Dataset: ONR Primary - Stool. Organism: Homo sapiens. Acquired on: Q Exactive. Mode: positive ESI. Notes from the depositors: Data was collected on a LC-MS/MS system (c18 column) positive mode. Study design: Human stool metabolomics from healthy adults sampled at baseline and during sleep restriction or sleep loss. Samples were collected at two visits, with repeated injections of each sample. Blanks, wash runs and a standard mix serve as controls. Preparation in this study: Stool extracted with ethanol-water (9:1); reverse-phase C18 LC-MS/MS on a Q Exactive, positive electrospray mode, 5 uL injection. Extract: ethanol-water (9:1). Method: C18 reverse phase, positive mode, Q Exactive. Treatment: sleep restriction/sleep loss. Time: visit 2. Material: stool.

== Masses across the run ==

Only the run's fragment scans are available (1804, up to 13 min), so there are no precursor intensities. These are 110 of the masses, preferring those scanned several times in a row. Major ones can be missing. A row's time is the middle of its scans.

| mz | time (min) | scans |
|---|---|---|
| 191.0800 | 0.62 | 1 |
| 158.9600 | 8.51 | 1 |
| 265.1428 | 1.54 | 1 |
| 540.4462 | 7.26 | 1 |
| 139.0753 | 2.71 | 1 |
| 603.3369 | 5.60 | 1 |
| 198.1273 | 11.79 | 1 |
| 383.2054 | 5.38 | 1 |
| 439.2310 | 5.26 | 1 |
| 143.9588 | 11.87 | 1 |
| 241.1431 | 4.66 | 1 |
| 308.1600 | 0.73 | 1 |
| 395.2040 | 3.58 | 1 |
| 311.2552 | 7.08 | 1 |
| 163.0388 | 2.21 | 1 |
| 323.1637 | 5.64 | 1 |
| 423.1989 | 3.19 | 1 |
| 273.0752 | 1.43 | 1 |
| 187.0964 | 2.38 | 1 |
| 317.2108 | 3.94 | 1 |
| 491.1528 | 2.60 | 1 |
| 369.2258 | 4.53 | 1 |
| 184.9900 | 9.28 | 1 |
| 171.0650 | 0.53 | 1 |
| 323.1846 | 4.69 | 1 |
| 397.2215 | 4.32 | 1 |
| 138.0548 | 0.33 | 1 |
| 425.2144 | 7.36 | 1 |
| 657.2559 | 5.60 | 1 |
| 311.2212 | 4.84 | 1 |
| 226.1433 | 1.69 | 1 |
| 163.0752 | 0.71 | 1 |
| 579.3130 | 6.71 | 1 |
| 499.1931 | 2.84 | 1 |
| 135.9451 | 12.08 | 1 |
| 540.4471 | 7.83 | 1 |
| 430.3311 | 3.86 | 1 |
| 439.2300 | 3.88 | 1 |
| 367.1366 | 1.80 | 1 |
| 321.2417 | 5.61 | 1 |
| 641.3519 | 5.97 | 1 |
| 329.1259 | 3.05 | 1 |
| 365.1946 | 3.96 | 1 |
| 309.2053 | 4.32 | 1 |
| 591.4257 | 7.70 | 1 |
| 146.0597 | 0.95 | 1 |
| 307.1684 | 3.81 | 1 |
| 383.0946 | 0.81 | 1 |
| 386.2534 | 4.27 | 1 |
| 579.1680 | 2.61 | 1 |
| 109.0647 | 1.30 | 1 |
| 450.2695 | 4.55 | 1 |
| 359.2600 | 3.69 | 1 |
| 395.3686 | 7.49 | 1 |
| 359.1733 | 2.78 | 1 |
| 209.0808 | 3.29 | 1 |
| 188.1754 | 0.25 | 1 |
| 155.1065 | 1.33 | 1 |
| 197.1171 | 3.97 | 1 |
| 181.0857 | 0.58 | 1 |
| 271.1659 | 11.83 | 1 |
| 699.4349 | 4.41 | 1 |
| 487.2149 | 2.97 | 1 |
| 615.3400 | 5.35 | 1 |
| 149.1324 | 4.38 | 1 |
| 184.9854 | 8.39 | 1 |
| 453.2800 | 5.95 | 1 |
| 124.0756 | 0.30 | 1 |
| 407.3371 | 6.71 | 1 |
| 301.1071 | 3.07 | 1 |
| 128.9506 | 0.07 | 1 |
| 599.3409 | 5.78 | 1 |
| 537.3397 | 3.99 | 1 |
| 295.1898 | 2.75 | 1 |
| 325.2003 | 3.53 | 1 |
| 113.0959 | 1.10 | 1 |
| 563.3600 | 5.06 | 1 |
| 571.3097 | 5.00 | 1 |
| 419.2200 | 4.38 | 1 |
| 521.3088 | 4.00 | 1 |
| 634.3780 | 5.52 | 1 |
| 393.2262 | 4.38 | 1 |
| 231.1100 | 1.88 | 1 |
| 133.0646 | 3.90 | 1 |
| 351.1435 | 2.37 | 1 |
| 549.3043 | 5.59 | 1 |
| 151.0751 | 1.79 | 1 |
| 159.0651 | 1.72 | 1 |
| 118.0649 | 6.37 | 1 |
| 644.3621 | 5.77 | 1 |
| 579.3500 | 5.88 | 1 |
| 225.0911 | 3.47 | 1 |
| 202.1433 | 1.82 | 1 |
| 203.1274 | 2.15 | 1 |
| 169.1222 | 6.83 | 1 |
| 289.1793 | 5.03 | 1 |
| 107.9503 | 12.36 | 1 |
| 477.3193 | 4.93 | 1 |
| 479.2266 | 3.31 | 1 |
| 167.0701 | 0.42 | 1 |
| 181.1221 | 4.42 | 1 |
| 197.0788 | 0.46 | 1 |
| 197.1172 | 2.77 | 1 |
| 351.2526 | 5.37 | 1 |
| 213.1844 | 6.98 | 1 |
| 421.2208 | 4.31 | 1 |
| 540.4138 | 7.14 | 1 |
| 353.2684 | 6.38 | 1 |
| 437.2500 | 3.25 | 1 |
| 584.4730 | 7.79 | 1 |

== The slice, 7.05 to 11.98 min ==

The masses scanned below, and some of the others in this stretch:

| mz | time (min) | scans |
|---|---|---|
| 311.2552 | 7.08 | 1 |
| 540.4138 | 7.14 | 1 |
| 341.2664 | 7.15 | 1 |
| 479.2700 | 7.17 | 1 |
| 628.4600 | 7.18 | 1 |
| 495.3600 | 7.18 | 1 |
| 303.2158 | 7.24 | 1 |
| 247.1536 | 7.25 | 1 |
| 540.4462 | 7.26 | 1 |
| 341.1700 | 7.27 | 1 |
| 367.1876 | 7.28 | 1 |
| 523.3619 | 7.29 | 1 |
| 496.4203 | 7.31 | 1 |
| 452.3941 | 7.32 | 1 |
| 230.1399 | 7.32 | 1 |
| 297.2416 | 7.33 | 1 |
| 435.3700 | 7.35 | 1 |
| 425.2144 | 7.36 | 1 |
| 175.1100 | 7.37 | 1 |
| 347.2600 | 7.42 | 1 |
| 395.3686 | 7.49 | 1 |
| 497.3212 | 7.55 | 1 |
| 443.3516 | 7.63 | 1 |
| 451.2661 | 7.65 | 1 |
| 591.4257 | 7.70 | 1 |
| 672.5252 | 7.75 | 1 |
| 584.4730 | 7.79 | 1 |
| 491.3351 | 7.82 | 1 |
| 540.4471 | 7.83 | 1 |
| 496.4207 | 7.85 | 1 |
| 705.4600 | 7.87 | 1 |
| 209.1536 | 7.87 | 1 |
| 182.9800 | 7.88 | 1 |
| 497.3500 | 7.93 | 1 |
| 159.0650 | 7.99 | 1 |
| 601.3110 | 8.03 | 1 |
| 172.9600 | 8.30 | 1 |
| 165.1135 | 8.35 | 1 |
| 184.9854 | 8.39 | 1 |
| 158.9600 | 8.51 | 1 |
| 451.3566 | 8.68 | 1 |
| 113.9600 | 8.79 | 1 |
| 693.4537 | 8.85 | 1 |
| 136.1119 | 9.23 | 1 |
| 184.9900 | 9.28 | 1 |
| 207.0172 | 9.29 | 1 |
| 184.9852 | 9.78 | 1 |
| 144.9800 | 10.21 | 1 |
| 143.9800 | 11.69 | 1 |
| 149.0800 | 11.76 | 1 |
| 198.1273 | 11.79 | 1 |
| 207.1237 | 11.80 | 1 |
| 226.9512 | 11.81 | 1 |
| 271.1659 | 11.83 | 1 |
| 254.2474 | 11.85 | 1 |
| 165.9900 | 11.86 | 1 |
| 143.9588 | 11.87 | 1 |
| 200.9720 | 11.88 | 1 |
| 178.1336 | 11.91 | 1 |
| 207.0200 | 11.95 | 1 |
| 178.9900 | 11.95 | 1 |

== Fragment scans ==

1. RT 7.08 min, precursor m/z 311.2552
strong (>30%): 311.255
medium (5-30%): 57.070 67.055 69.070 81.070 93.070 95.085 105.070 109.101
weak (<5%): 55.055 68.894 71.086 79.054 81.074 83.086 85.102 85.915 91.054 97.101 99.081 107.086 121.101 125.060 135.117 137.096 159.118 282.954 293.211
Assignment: Small ions: 109.101 C8H13+, 107.086 C8H11+, 105.070 C8H9+, 99.081 C6H11O+, 97.101 C7H13+, 95.085 C7H11+, 93.070 C7H9+, 91.054 C7H7+, 83.086 C6H11+, 81.070 C6H9+, 79.054 C6H7+, 71.086 C5H11+, 69.070 C5H9+, 67.055 C5H7+, 57.070 C4H9+, 55.055 C4H7+.

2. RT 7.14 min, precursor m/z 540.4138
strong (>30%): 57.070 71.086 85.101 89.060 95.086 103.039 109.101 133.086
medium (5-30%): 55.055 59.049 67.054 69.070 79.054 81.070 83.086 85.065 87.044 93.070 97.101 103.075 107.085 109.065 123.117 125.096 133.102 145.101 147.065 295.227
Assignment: Small ions: 147.065 C6H11O4+, 145.101 C11H13+, 133.102 C10H13+, 133.086 C6H13O3+, 123.117 C9H15+, 109.101 C8H13+, 109.065 C7H9O+, 107.085 C8H11+, 103.075 C5H11O2+, 103.039 C4H7O3+, 97.101 C7H13+, 95.086 C7H11+, 93.070 C7H9+, 89.060 C4H9O2+, 87.044 C4H7O2+, 85.101 C6H13+, 85.065 C5H9O+, 83.086 C6H11+, 81.070 C6H9+, 79.054 C6H7+, 71.086 C5H11+, 69.070 C5H9+, 67.054 C5H7+, 59.049 C3H7O+, 57.070 C4H9+, 55.055 C4H7+.

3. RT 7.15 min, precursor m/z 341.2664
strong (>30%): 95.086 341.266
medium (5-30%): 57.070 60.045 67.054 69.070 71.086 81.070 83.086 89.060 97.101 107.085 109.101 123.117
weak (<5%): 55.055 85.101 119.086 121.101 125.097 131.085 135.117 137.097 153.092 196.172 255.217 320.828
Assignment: [M+Na]+ of C18H38O4; a weak lead is Triethylene Glycol Monododecyl Ether, CCCCCCCCCCCCOCCOCCOCCO or something close to it. Another ion of the same compound would help confirm this.
Peak formulas, by exact mass:
55.055 C4H7+
57.070 C4H9+
67.054 C5H7+
69.070 C5H9+
71.086 C5H11+
81.070 C6H9+
83.086 C6H11+
85.101 C6H13+
95.086 C7H11+
97.101 C7H13+
107.085 C8H11+
109.101 C8H13+
119.086 C9H11+
123.117 C9H15+
135.117 C10H15+
137.097 C9H13O+
341.266 C18H38NaO4+ (precursor)

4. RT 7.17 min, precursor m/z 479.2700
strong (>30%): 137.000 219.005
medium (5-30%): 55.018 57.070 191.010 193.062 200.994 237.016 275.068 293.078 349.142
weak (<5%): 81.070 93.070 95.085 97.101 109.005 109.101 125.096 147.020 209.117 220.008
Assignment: Small ions: 57.070 C4H9+, 55.018 C3H3O+.

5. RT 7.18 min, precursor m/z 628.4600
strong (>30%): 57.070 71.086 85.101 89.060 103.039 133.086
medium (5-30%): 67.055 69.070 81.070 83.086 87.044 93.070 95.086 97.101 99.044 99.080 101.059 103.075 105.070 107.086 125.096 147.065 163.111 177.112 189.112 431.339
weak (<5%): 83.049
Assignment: [M+NH4]+ of C31H62O11; a weak lead is CCCCCCCCCCCCCOCCOCCOCCOCCOCCOCCOCCOCCOCC(=O)O or something close to it. Class: Carboxylic acids and derivatives.
Peak formulas, by exact mass:
57.070 C4H9+
67.055 C5H7+
69.070 C5H9+
71.086 C5H11+
81.070 C6H9+
83.049 C5H7O+
83.086 C6H11+
85.101 C6H13+
87.044 C4H7O2+
89.060 C4H9O2+
93.070 C7H9+
95.086 C7H11+
97.101 C7H13+
99.044 C5H7O2+
99.080 C6H11O+
101.059 C5H9O2+
103.039 C4H7O3+
103.075 C5H11O2+
105.070 C8H9+
107.086 C8H11+
133.086 C6H13O3+
147.065 C6H11O4+
163.111 C11H15O+
177.112 C8H17O4+
189.112 C9H17O4+

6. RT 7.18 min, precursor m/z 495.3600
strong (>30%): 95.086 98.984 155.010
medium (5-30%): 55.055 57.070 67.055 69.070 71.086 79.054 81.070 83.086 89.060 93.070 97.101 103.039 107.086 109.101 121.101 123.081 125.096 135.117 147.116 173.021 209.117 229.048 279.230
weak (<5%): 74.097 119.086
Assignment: Small ions: 135.117 C10H15+, 109.101 C8H13+, 107.086 C8H11+, 103.039 C4H7O3+, 97.101 C7H13+, 95.086 C7H11+, 93.070 C7H9+, 89.060 C4H9O2+, 83.086 C6H11+, 81.070 C6H9+, 79.054 C6H7+, 71.086 C5H11+, 69.070 C5H9+, 67.055 C5H7+, 57.070 C4H9+, 55.055 C4H7+.

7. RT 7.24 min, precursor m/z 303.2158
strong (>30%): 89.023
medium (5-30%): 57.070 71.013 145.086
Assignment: Tentatively dibutyl 2-butoxybutanedioate, CCCCOC(=O)CC(OCCCC)C(=O)OCCCC (C16H30O5, [M+H]+).
Peak formulas, by exact mass:
57.070 C4H9+
71.013 C3H3O2+
89.023 C3H5O3+
145.086 C7H13O3+
Ranked candidates for C16H30O5 [M+H]+:
dibutyl 2-butoxybutanedioate, CCCCOC(=O)CC(OCCCC)C(=O)OCCCC, p=60%
bis(2-methylpropyl) 2-(2-methylpropoxy)butanedioate, CC(C)COC(=O)CC(OCC(C)C)C(=O)OCC(C)C, p=9%
not listed, p=31%

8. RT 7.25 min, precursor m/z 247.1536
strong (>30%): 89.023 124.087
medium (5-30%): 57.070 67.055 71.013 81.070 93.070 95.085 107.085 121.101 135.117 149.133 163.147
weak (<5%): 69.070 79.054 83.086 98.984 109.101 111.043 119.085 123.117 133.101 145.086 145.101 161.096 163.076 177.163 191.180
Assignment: Ion C12H23O5+, likely [M+H]+ of C12H22O5; structure open.
Peak formulas, by exact mass:
57.070 C4H9+
67.055 C5H7+
69.070 C5H9+
71.013 C3H3O2+
79.054 C6H7+
81.070 C6H9+
89.023 C3H5O3+
93.070 C7H9+
95.085 C7H11+
107.085 C8H11+
109.101 C8H13+
135.117 C10H15+
149.133 C11H17+
Ranked candidates for C12H22O5 [M+H]+:
dibutyl (s)-malate, CCCCOC(=O)CC(O)C(=O)OCCCC, p=26%
not listed, p=74%

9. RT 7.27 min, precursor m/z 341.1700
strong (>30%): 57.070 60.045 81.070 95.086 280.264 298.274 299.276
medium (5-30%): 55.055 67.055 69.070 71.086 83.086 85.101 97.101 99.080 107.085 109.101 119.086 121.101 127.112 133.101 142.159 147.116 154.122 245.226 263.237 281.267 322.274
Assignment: Small ions: 142.159 C9H20N+, 133.101 C10H13+, 127.112 C8H15O+, 119.086 C9H11+, 109.101 C8H13+, 107.085 C8H11+, 99.080 C6H11O+, 97.101 C7H13+, 95.086 C7H11+, 85.101 C6H13+, 83.086 C6H11+, 81.070 C6H9+, 71.086 C5H11+, 69.070 C5H9+, 67.055 C5H7+, 60.045 C2H6NO+, 57.070 C4H9+.

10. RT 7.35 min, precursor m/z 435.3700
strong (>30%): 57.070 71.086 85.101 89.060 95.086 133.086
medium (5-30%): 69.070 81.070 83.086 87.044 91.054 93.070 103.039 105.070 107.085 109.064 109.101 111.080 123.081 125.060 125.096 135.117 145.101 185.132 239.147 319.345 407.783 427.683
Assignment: Small ions: 145.101 C11H13+, 135.117 C10H15+, 133.086 C6H13O3+, 125.060 C7H9O2+, 111.080 C7H11O+, 109.101 C8H13+, 109.064 C7H9O+, 107.085 C8H11+, 105.070 C8H9+, 103.039 C4H7O3+, 95.086 C7H11+, 93.070 C7H9+, 91.054 C7H7+, 89.060 C4H9O2+, 87.044 C4H7O2+, 85.101 C6H13+, 83.086 C6H11+, 81.070 C6H9+, 71.086 C5H11+, 69.070 C5H9+.

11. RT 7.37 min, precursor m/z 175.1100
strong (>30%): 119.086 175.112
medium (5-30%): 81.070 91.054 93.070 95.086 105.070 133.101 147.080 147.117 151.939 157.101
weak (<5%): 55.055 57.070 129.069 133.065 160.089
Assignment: Ion C12H15O+, likely [M+H]+ of C12H14O; structure open.
Peak formulas, by exact mass:
55.055 C4H7+
57.070 C4H9+
81.070 C6H9+
91.054 C7H7+
93.070 C7H9+
95.086 C7H11+
105.070 C8H9+
119.086 C9H11+
129.069 C10H9+
133.065 C9H9O+
133.101 C10H13+
147.080 C10H11O+
147.117 C11H15+
157.101 C12H13+
175.112 C12H15O+ (precursor)

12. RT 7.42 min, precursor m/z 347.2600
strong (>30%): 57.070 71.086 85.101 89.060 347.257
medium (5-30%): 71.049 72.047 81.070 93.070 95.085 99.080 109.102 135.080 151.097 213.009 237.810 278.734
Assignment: Small ions: 109.102 C8H13+, 99.080 C6H11O+, 95.085 C7H11+, 93.070 C7H9+, 89.060 C4H9O2+, 85.101 C6H13+, 81.070 C6H9+, 71.086 C5H11+, 71.049 C4H7O+, 57.070 C4H9+.

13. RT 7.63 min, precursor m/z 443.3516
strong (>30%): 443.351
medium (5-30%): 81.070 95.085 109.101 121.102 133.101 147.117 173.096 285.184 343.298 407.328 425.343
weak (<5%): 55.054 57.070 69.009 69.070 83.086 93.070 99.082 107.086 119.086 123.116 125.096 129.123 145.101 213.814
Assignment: The ion is C29H47O3+. This scan alone may not settle the call.
Peak formulas, by exact mass:
55.054 C4H7+
57.070 C4H9+
69.070 C5H9+
81.070 C6H9+
83.086 C6H11+
93.070 C7H9+
95.085 C7H11+
107.086 C8H11+
109.101 C8H13+
119.086 C9H11+
123.116 C9H15+
133.101 C10H13+
145.101 C11H13+
147.117 C11H15+
173.096 C12H13O+
285.184 C19H25O2+
425.343 C29H45O2+
443.351 C29H47O3+ (precursor)

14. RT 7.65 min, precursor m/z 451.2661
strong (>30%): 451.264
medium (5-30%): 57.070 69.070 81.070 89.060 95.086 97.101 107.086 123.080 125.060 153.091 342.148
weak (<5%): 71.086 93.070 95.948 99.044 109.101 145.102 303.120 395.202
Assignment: Small ions: 125.060 C7H9O2+, 109.101 C8H13+, 107.086 C8H11+, 99.044 C5H7O2+, 97.101 C7H13+, 95.086 C7H11+, 93.070 C7H9+, 89.060 C4H9O2+, 81.070 C6H9+, 71.086 C5H11+, 69.070 C5H9+. Tentative formulas, best first: C23H40NaO7+ 0.47.

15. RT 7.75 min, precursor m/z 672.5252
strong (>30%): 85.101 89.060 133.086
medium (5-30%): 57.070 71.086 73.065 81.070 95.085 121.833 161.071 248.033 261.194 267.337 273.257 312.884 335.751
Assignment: [M+NH4]+ of C34H70O11; a weak lead is CCCCCCCCCCCCCCOCCOCCOCCOCCOCCOCCOCCOCCOCCOCCO or something close to it. Class: Organooxygen compounds.
Peak formulas, by exact mass:
57.070 C4H9+
71.086 C5H11+
73.065 C4H9O+
81.070 C6H9+
85.101 C6H13+
89.060 C4H9O2+
95.085 C7H11+
133.086 C6H13O3+

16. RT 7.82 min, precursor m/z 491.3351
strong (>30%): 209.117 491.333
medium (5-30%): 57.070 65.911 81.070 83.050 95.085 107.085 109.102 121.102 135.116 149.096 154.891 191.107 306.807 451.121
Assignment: Small ions: 149.096 C10H13O+, 107.085 C8H11+, 95.085 C7H11+. Tentative formulas, best first: C29H47O6+ 0.10.

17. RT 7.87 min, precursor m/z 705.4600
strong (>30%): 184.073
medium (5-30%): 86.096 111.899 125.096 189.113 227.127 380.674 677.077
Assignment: Small ions: 86.096 C5H12N+.

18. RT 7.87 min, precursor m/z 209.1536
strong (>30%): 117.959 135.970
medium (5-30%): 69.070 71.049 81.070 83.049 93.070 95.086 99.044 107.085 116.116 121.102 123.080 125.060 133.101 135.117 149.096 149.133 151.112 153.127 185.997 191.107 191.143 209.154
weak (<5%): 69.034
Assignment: Ion C13H21O2+, likely [M+H]+ of C13H20O2; structure open.

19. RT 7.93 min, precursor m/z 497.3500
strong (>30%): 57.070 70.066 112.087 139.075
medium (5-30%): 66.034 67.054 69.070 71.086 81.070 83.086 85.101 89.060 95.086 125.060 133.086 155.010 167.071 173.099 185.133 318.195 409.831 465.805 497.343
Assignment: Small ions: 167.071 C9H11O3+, 139.075 C8H11O2+, 133.086 C6H13O3+, 125.060 C7H9O2+, 112.087 C5H10N3+, 95.086 C7H11+, 89.060 C4H9O2+, 85.101 C6H13+, 83.086 C6H11+, 81.070 C6H9+, 71.086 C5H11+, 70.066 C4H8N+, 69.070 C5H9+, 67.054 C5H7+, 66.034 C4H4N+.

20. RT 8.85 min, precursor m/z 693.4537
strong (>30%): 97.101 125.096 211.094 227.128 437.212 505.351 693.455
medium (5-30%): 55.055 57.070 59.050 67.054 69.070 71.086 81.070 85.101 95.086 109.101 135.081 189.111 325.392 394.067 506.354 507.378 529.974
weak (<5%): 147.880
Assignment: Tentative composition C37H66NaO10+.
Peak formulas, by exact mass:
55.055 C4H7+
57.070 C4H9+
59.050 C3H7O+
67.054 C5H7+
69.070 C5H9+
71.086 C5H11+
81.070 C6H9+
85.101 C6H13+
95.086 C7H11+
97.101 C7H13+
109.101 C8H13+
189.111 C9H17O4+
211.094 C9H16NaO4+
227.128 C12H19O4+
693.455 C37H66NaO10+ (precursor)

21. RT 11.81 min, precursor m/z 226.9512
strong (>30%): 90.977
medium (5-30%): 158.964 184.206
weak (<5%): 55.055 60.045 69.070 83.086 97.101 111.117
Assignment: Reads as salt cluster ion.

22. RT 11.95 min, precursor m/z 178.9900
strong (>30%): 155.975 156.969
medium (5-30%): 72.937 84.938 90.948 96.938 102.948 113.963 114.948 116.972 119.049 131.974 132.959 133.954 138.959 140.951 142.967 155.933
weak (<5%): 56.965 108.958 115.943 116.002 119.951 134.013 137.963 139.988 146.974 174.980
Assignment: Reads as inorganic or metal-containing ion.

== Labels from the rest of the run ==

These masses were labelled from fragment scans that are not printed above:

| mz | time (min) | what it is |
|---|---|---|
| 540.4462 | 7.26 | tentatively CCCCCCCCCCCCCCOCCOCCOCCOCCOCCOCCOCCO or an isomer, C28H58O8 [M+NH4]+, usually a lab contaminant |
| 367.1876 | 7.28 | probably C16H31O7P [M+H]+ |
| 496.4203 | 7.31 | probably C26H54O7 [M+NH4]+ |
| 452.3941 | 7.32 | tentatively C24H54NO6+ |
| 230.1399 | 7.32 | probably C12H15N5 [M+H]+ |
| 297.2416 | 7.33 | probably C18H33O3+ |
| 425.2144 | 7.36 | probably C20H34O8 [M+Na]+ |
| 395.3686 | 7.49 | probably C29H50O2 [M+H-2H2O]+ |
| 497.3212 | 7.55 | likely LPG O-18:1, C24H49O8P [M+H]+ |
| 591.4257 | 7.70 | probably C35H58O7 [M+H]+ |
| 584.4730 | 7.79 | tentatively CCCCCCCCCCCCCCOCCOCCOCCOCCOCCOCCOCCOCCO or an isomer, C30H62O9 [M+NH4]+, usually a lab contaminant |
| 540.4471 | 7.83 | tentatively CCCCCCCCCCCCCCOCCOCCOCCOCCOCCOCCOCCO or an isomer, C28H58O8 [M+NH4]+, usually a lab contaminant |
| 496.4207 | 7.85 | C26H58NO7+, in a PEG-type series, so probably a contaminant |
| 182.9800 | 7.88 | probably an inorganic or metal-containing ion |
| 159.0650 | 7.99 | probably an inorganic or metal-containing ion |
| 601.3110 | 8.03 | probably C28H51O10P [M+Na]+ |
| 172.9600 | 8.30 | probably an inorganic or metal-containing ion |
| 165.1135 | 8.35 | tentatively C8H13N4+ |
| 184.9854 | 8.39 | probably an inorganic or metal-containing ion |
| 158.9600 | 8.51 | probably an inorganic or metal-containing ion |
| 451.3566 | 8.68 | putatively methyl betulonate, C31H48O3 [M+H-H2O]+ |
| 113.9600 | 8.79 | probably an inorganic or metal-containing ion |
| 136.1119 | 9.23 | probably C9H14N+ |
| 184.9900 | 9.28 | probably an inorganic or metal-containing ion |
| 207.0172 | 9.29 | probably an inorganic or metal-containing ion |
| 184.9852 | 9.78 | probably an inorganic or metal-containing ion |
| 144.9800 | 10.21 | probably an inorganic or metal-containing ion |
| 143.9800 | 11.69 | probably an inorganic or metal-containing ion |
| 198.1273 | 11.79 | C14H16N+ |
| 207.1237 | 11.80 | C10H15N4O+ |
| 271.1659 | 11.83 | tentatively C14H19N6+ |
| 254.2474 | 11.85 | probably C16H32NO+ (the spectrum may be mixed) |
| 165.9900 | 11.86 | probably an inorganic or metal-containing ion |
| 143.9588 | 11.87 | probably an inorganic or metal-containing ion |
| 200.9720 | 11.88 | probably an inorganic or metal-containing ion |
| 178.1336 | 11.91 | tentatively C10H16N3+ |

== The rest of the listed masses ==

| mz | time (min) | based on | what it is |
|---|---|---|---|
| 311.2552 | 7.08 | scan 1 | unassigned |
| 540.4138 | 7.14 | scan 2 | unassigned |
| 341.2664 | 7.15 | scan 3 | tentatively Triethylene Glycol Monododecyl Ether or an isomer, C18H38O4 [M+Na]+, usually a lab contaminant |
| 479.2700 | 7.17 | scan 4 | unassigned |
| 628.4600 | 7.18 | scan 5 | tentatively CCCCCCCCCCCCCOCCOCCOCCOCCOCCOCCOCCOCCOCC(=O)O or an isomer, C31H62O11 [M+NH4]+, usually a lab contaminant |
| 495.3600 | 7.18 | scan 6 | unassigned |
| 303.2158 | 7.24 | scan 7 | tentatively dibutyl 2-butoxybutanedioate, C16H30O5 [M+H]+, usually a lab contaminant |
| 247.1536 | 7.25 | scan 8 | probably C12H22O5 [M+H]+ |
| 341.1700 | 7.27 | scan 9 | unassigned |
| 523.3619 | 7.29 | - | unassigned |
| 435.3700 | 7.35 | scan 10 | unassigned |
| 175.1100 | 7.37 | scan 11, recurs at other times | probably C12H14O [M+H]+ (perhaps background, or a peak's tail) |
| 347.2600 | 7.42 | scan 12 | unassigned |
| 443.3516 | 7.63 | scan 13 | probably C29H47O3+ |
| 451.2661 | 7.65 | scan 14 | unassigned |
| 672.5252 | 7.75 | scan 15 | tentatively CCCCCCCCCCCCCCOCCOCCOCCOCCOCCOCCOCCOCCOCCOCCO or an isomer, C34H70O11 [M+NH4]+, usually a lab contaminant |
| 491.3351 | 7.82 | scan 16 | unassigned |
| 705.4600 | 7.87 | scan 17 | unassigned |
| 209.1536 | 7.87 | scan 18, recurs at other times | probably C13H20O2 [M+H]+ (perhaps background, or a peak's tail) |
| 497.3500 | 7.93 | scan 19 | unassigned |
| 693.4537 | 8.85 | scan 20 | tentatively C37H66NaO10+ |
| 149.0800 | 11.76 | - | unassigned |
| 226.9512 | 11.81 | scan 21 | probably a salt cluster ion |
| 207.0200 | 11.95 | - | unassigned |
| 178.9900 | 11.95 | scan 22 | probably an inorganic or metal-containing ion |